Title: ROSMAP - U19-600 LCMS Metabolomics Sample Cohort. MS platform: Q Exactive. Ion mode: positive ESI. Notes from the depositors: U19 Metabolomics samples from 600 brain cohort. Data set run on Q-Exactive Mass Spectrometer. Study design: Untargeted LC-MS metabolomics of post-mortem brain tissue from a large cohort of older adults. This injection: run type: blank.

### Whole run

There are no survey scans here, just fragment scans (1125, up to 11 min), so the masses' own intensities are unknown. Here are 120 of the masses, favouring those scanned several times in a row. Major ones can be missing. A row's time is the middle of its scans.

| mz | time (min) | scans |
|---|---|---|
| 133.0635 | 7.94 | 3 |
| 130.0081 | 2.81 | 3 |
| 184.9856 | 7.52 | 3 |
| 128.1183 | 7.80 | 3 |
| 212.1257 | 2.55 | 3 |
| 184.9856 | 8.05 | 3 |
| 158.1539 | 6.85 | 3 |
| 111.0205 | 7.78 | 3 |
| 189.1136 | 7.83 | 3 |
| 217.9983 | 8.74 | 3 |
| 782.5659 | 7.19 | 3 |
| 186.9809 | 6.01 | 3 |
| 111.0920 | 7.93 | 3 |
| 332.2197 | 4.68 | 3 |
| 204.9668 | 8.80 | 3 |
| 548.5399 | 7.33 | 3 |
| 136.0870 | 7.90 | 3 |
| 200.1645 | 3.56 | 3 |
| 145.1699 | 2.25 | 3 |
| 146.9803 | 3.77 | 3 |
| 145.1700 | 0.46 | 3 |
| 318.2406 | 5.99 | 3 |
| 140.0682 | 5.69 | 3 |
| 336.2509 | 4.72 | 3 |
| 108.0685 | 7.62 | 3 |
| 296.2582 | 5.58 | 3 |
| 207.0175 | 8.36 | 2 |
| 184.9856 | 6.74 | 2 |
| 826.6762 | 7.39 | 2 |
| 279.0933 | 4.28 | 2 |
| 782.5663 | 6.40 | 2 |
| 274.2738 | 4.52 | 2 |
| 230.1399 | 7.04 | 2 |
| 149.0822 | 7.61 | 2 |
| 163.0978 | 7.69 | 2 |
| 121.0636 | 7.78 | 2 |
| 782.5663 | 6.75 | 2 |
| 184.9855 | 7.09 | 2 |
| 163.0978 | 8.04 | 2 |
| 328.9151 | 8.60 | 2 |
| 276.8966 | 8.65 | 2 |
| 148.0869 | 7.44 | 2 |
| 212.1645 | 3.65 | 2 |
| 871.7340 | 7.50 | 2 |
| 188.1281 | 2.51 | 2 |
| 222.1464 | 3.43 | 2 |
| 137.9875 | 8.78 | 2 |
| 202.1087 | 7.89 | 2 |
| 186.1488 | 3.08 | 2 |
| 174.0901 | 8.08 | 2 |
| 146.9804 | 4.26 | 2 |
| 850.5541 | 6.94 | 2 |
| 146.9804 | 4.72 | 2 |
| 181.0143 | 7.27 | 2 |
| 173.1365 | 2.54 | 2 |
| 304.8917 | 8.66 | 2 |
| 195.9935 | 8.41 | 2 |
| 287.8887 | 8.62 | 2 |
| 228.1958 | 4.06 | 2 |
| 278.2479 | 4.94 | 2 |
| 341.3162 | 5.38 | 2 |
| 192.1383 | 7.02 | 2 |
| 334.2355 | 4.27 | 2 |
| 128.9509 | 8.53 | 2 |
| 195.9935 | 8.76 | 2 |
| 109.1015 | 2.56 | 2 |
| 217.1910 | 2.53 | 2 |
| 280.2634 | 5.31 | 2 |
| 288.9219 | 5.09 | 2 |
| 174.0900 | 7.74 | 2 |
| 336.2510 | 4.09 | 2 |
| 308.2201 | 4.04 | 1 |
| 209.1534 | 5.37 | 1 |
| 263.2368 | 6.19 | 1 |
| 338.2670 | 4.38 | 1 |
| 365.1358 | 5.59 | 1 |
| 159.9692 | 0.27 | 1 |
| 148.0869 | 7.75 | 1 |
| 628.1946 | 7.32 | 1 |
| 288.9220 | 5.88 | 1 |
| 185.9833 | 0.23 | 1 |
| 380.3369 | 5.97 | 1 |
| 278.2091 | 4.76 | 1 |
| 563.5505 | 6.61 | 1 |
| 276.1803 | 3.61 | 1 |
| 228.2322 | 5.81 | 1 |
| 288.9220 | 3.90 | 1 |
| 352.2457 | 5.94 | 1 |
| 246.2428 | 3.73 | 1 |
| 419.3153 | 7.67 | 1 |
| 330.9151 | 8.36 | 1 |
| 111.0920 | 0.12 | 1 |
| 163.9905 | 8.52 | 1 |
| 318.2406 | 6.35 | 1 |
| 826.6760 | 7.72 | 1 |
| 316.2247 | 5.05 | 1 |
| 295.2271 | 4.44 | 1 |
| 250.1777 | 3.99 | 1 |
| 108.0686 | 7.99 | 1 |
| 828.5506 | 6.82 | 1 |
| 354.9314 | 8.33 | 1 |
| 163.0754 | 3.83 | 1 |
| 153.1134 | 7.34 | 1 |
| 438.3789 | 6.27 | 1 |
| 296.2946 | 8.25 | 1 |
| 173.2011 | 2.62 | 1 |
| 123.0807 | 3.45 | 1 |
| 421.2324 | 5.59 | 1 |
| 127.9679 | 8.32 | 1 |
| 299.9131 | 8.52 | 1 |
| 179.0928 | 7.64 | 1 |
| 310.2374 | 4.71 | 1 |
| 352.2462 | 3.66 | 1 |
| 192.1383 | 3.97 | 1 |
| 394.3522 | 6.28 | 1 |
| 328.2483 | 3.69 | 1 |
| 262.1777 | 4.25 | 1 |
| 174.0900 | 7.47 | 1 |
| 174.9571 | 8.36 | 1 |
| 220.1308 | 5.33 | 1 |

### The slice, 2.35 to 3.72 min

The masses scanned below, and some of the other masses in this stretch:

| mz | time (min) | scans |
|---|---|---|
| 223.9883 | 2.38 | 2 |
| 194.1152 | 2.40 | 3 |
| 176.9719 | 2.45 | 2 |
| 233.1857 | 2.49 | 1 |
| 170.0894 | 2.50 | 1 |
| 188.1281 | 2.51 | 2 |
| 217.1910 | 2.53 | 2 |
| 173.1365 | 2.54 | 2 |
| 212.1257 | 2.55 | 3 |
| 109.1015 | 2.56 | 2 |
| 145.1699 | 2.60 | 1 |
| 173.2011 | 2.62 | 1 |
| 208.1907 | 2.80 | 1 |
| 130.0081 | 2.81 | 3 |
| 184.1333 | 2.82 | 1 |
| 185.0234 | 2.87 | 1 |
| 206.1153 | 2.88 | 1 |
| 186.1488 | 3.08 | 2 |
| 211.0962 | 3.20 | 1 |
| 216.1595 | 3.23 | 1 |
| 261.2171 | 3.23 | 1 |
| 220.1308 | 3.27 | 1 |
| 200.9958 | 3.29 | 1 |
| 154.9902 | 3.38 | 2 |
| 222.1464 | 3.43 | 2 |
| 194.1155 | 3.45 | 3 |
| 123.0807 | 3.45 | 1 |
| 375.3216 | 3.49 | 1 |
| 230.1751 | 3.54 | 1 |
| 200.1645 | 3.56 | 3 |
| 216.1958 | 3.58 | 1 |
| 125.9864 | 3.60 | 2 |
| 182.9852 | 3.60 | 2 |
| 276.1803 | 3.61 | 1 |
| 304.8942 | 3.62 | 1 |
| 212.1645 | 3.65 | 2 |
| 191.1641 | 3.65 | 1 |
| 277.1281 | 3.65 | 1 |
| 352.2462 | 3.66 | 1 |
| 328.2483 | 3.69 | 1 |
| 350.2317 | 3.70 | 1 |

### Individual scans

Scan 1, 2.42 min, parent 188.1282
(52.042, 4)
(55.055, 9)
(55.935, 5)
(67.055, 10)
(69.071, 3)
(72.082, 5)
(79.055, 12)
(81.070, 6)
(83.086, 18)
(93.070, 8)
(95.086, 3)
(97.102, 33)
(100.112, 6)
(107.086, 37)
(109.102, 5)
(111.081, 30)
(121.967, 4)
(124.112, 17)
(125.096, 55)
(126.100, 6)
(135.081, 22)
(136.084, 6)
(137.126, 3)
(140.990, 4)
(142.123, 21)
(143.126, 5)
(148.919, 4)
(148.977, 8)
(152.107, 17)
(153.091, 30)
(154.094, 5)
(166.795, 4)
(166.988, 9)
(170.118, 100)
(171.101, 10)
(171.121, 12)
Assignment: Tentatively 9-amino-9-oxononanoic acid, NC(=O)CCCCCCCC(=O)O (C9H17NO3, [M+H]+). Confidence 0.51.
Ranked candidates for C9H17NO3 [M+H]+:
9-amino-9-oxononanoic acid, NC(=O)CCCCCCCC(=O)O, p=0.51
8-amino-7-oxononanoic acid, CC(N)C(=O)CCCCCC(=O)O, p=0.07
8-amino-2-methyl-8-oxooctanoic acid, CC(CCCCCC(N)=O)C(=O)O, p=0.05
none of these, p=0.37
Assigned peaks:
m/z 171.101 C9H15O3+
m/z 170.118 C9H16NO2+
m/z 153.091 C9H13O2+
m/z 152.107 C9H14NO+
m/z 142.123 C8H16NO+
m/z 135.081 C9H11O+
m/z 125.096 C8H13O+
m/z 124.112 C8H14N+
m/z 111.081 C7H11O+
m/z 109.102 C8H13+
m/z 107.086 C8H11+
m/z 100.112 C6H14N+
m/z 97.102 C7H13+
m/z 93.070 C7H9+
m/z 83.086 C6H11+
m/z 81.070 C6H9+
m/z 79.055 C6H7+
m/z 72.082 C4H10N+
m/z 67.055 C5H7+
m/z 55.055 C4H7+

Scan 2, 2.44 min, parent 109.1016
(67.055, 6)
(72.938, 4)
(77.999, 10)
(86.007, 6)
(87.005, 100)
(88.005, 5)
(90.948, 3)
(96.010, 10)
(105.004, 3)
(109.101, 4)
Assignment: Composition C8H13+; not identified further. A better scan would help confirm this. Much of the strong signal is not assigned to this ion.

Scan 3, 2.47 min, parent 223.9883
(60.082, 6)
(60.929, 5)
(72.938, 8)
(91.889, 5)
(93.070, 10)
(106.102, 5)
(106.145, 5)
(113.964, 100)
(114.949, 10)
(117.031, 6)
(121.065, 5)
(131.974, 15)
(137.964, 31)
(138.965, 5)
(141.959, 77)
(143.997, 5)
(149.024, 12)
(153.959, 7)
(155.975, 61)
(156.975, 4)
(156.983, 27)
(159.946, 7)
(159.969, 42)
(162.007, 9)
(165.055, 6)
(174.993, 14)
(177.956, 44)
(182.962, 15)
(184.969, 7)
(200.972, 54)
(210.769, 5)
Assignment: Reads as inorganic or metal-containing ion. Confidence 0.80.

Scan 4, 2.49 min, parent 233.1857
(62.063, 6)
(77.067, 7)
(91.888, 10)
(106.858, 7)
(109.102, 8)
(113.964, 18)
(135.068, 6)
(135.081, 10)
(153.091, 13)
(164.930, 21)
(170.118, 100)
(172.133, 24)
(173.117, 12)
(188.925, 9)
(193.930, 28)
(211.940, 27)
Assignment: Best ion formula, uncertain: C11H25N2O3+. Another ion of the same compound would help confirm this. Confidence 0.72.
Assigned peaks:
m/z 173.117 C9H17O3+
m/z 172.133 C9H18NO2+
m/z 170.118 C9H16NO2+
m/z 109.102 C8H13+

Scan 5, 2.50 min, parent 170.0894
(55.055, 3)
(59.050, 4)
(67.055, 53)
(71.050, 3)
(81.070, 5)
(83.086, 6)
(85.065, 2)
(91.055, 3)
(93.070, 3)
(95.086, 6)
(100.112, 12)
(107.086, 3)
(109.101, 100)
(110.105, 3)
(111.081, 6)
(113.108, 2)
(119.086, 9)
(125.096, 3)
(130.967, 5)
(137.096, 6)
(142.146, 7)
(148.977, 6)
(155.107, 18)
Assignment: Best ion formula, uncertain: C9H13O3+. What was isolated is the M+1 isotope of that ion. Confidence 0.51.

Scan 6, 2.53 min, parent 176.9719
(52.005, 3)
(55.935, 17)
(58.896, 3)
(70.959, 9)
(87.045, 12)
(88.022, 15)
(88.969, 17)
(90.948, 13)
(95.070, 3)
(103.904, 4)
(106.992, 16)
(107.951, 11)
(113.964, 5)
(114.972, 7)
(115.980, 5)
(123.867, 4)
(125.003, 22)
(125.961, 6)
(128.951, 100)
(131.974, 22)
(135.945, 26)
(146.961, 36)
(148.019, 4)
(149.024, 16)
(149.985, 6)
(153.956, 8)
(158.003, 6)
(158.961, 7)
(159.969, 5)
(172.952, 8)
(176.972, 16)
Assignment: Reads as inorganic or metal-containing ion. Confidence 0.80.

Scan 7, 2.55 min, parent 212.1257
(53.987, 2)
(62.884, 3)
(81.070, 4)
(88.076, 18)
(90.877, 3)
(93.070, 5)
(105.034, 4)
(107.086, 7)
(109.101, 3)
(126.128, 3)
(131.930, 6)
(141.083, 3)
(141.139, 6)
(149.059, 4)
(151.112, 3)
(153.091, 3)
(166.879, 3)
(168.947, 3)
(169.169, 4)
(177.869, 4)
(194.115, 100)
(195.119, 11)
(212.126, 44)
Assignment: Losses from the precursor: H2O to 194.115. Ranked ion formulas (unconfirmed): C9H19NNaO3+, score 0.22. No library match.

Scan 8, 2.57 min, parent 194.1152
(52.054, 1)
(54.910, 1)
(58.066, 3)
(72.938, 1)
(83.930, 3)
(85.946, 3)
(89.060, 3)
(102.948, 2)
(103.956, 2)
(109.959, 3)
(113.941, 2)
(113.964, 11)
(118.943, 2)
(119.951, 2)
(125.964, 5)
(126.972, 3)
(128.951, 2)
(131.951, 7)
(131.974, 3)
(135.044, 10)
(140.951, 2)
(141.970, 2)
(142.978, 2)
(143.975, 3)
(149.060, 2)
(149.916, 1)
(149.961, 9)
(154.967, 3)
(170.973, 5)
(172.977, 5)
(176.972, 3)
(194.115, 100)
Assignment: Reads as inorganic or metal-containing ion. A better scan would help confirm this. Confidence 0.78.

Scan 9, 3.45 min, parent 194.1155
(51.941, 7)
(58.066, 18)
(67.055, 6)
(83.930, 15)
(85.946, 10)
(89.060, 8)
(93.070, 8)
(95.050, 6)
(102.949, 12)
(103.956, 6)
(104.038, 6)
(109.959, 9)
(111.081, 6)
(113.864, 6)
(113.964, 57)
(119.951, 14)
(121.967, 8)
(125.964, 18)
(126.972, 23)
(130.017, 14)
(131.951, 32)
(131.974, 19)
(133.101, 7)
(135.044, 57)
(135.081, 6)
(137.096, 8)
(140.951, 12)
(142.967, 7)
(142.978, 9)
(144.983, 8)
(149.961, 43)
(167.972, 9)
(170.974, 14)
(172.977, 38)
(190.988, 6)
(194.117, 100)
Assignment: Reads as inorganic or metal-containing ion. A better scan would help confirm this. Confidence 0.78.

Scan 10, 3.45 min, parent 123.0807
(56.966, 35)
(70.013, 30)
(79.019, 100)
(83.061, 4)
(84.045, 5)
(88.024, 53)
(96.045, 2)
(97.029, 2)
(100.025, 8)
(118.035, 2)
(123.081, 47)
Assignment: Likely formula C8H10O ([M+H]+, ion C8H11O+).

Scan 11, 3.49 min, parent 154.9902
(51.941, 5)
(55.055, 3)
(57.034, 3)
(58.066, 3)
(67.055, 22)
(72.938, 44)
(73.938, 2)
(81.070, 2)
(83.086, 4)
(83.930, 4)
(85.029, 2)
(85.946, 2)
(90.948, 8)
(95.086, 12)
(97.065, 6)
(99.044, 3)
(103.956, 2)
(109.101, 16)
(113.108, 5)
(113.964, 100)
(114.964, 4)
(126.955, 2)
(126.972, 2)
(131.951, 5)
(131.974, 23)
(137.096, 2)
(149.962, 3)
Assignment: Probably not a sample metabolite as such: iron adduct ion, FeC4H7N2O+. Confidence 0.94.

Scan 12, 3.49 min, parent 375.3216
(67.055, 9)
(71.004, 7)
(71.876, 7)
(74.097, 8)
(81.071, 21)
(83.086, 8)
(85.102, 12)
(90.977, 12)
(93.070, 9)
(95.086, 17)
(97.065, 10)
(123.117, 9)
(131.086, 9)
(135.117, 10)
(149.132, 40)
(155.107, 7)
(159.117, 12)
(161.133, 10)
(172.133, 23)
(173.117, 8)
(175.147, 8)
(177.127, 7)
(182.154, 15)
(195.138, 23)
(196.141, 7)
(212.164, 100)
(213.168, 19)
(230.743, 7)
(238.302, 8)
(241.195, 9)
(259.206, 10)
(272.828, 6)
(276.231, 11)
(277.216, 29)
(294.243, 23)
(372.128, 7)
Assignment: Ranked ion formulas (unconfirmed): C20H43N2O4+, score 0.28. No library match.

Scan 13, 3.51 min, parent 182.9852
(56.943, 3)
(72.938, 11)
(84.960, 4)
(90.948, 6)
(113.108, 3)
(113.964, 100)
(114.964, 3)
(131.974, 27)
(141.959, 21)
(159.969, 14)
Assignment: Reads as inorganic or metal-containing ion. Confidence 0.80.

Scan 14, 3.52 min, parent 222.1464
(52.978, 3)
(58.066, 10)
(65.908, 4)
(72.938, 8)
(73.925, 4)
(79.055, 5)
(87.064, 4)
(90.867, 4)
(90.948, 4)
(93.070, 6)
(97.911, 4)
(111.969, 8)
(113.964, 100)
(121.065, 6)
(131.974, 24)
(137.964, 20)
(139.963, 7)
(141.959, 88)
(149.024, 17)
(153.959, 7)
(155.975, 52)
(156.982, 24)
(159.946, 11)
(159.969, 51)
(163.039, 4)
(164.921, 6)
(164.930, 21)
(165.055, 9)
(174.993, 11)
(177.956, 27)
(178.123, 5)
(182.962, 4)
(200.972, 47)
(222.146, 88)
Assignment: Reads as inorganic or metal-containing ion. Confidence 0.80.

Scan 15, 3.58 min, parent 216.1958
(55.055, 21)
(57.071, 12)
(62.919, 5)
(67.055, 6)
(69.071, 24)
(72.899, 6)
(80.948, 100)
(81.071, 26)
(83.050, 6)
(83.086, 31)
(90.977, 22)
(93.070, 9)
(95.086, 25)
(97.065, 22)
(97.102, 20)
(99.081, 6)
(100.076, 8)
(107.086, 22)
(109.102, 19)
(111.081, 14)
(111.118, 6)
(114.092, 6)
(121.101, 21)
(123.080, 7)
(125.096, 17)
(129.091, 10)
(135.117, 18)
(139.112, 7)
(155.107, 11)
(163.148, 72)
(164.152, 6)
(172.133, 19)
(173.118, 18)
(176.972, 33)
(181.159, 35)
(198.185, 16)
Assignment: Likely formula C12H22O2 ([M+NH4]+, ion C12H26NO2+). Confidence 0.93.
Ranked candidates for C12H22O2 [M+NH4]+:
Menthyl acetate, CC(=O)OC1CC(C)CCC1C(C)C, p=0.11
gamma-Dodecalactone, CCCCCCCCC1CCC(=O)O1, p=0.04
[(E)-dec-8-enyl] acetate, CC=CCCCCCCCOC(C)=O, p=0.04
none of these, p=0.81
Assigned peaks:
m/z 198.185 C12H24NO+
m/z 181.159 C12H21O+
m/z 172.133 C9H18NO2+
m/z 163.148 C12H19+
m/z 139.112 C9H15O+
m/z 135.117 C10H15+
m/z 129.091 C7H13O2+
m/z 121.101 C9H13+
m/z 111.118 C8H15+
m/z 111.081 C7H11O+
m/z 109.102 C8H13+
m/z 107.086 C8H11+
m/z 99.081 C6H11O+
m/z 97.102 C7H13+
m/z 97.065 C6H9O+
m/z 95.086 C7H11+
m/z 93.070 C7H9+
m/z 83.086 C6H11+
m/z 83.050 C5H7O+
m/z 81.071 C6H9+
m/z 69.071 C5H9+
m/z 67.055 C5H7+
m/z 57.071 C4H9+
m/z 55.055 C4H7+

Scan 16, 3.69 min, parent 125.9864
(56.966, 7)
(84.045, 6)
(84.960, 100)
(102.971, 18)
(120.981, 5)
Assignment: Probably not a sample metabolite as such: calcium adduct ion, CaC3H4NO2+. Confidence 0.65.

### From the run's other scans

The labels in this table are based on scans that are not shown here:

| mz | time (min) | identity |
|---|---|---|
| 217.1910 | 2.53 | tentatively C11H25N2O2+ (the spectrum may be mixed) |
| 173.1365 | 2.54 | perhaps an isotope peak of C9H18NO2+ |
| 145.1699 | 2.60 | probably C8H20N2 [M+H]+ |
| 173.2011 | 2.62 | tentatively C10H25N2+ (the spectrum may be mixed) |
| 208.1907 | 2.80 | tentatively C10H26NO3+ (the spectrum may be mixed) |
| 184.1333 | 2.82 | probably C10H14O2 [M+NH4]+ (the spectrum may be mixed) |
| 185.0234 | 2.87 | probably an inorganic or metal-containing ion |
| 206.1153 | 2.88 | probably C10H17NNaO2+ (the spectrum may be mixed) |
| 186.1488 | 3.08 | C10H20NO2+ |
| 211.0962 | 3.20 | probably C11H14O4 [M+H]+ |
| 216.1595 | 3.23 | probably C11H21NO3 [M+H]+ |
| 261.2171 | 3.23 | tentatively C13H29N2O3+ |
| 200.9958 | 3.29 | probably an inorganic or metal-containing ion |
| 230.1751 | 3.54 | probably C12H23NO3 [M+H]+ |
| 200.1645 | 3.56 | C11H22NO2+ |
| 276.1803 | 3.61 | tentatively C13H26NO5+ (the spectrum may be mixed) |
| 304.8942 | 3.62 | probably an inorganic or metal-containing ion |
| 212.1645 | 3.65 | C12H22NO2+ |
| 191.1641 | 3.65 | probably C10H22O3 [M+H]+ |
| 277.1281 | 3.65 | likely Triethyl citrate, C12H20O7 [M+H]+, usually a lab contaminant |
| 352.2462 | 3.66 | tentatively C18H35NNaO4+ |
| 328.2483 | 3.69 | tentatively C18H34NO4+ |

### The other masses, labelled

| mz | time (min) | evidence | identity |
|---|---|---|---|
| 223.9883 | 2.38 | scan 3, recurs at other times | probably an inorganic or metal-containing ion (perhaps background, or a peak's tail) |
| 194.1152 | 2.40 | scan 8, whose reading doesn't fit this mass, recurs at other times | not assigned (perhaps background, or a peak's tail) |
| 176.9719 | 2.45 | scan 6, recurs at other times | probably an inorganic or metal-containing ion (perhaps background, or a peak's tail) |
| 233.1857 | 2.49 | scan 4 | tentatively C11H25N2O3+ |
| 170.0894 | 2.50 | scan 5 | perhaps an isotope peak of C9H13O3+ |
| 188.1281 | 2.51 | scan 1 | tentatively 9-amino-9-oxononanoic acid, C9H17NO3 [M+H]+ |
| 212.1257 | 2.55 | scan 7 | not assigned |
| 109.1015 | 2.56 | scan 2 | probably C8H13+ (the spectrum may be mixed) |
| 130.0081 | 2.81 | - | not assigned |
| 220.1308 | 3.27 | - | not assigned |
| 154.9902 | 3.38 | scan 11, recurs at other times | probably an iron adduct ion (perhaps background, or a peak's tail) |
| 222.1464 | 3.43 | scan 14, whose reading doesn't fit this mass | not assigned |
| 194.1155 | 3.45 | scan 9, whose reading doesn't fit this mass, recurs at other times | not assigned (perhaps background, or a peak's tail) |
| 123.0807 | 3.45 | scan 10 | probably C8H10O [M+H]+ |
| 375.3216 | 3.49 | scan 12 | not assigned |
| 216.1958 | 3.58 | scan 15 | probably C12H22O2 [M+NH4]+ |
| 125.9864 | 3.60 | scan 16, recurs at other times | probably a calcium adduct ion (perhaps background, or a peak's tail) |
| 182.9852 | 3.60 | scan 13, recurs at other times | probably an inorganic or metal-containing ion (perhaps background, or a peak's tail) |
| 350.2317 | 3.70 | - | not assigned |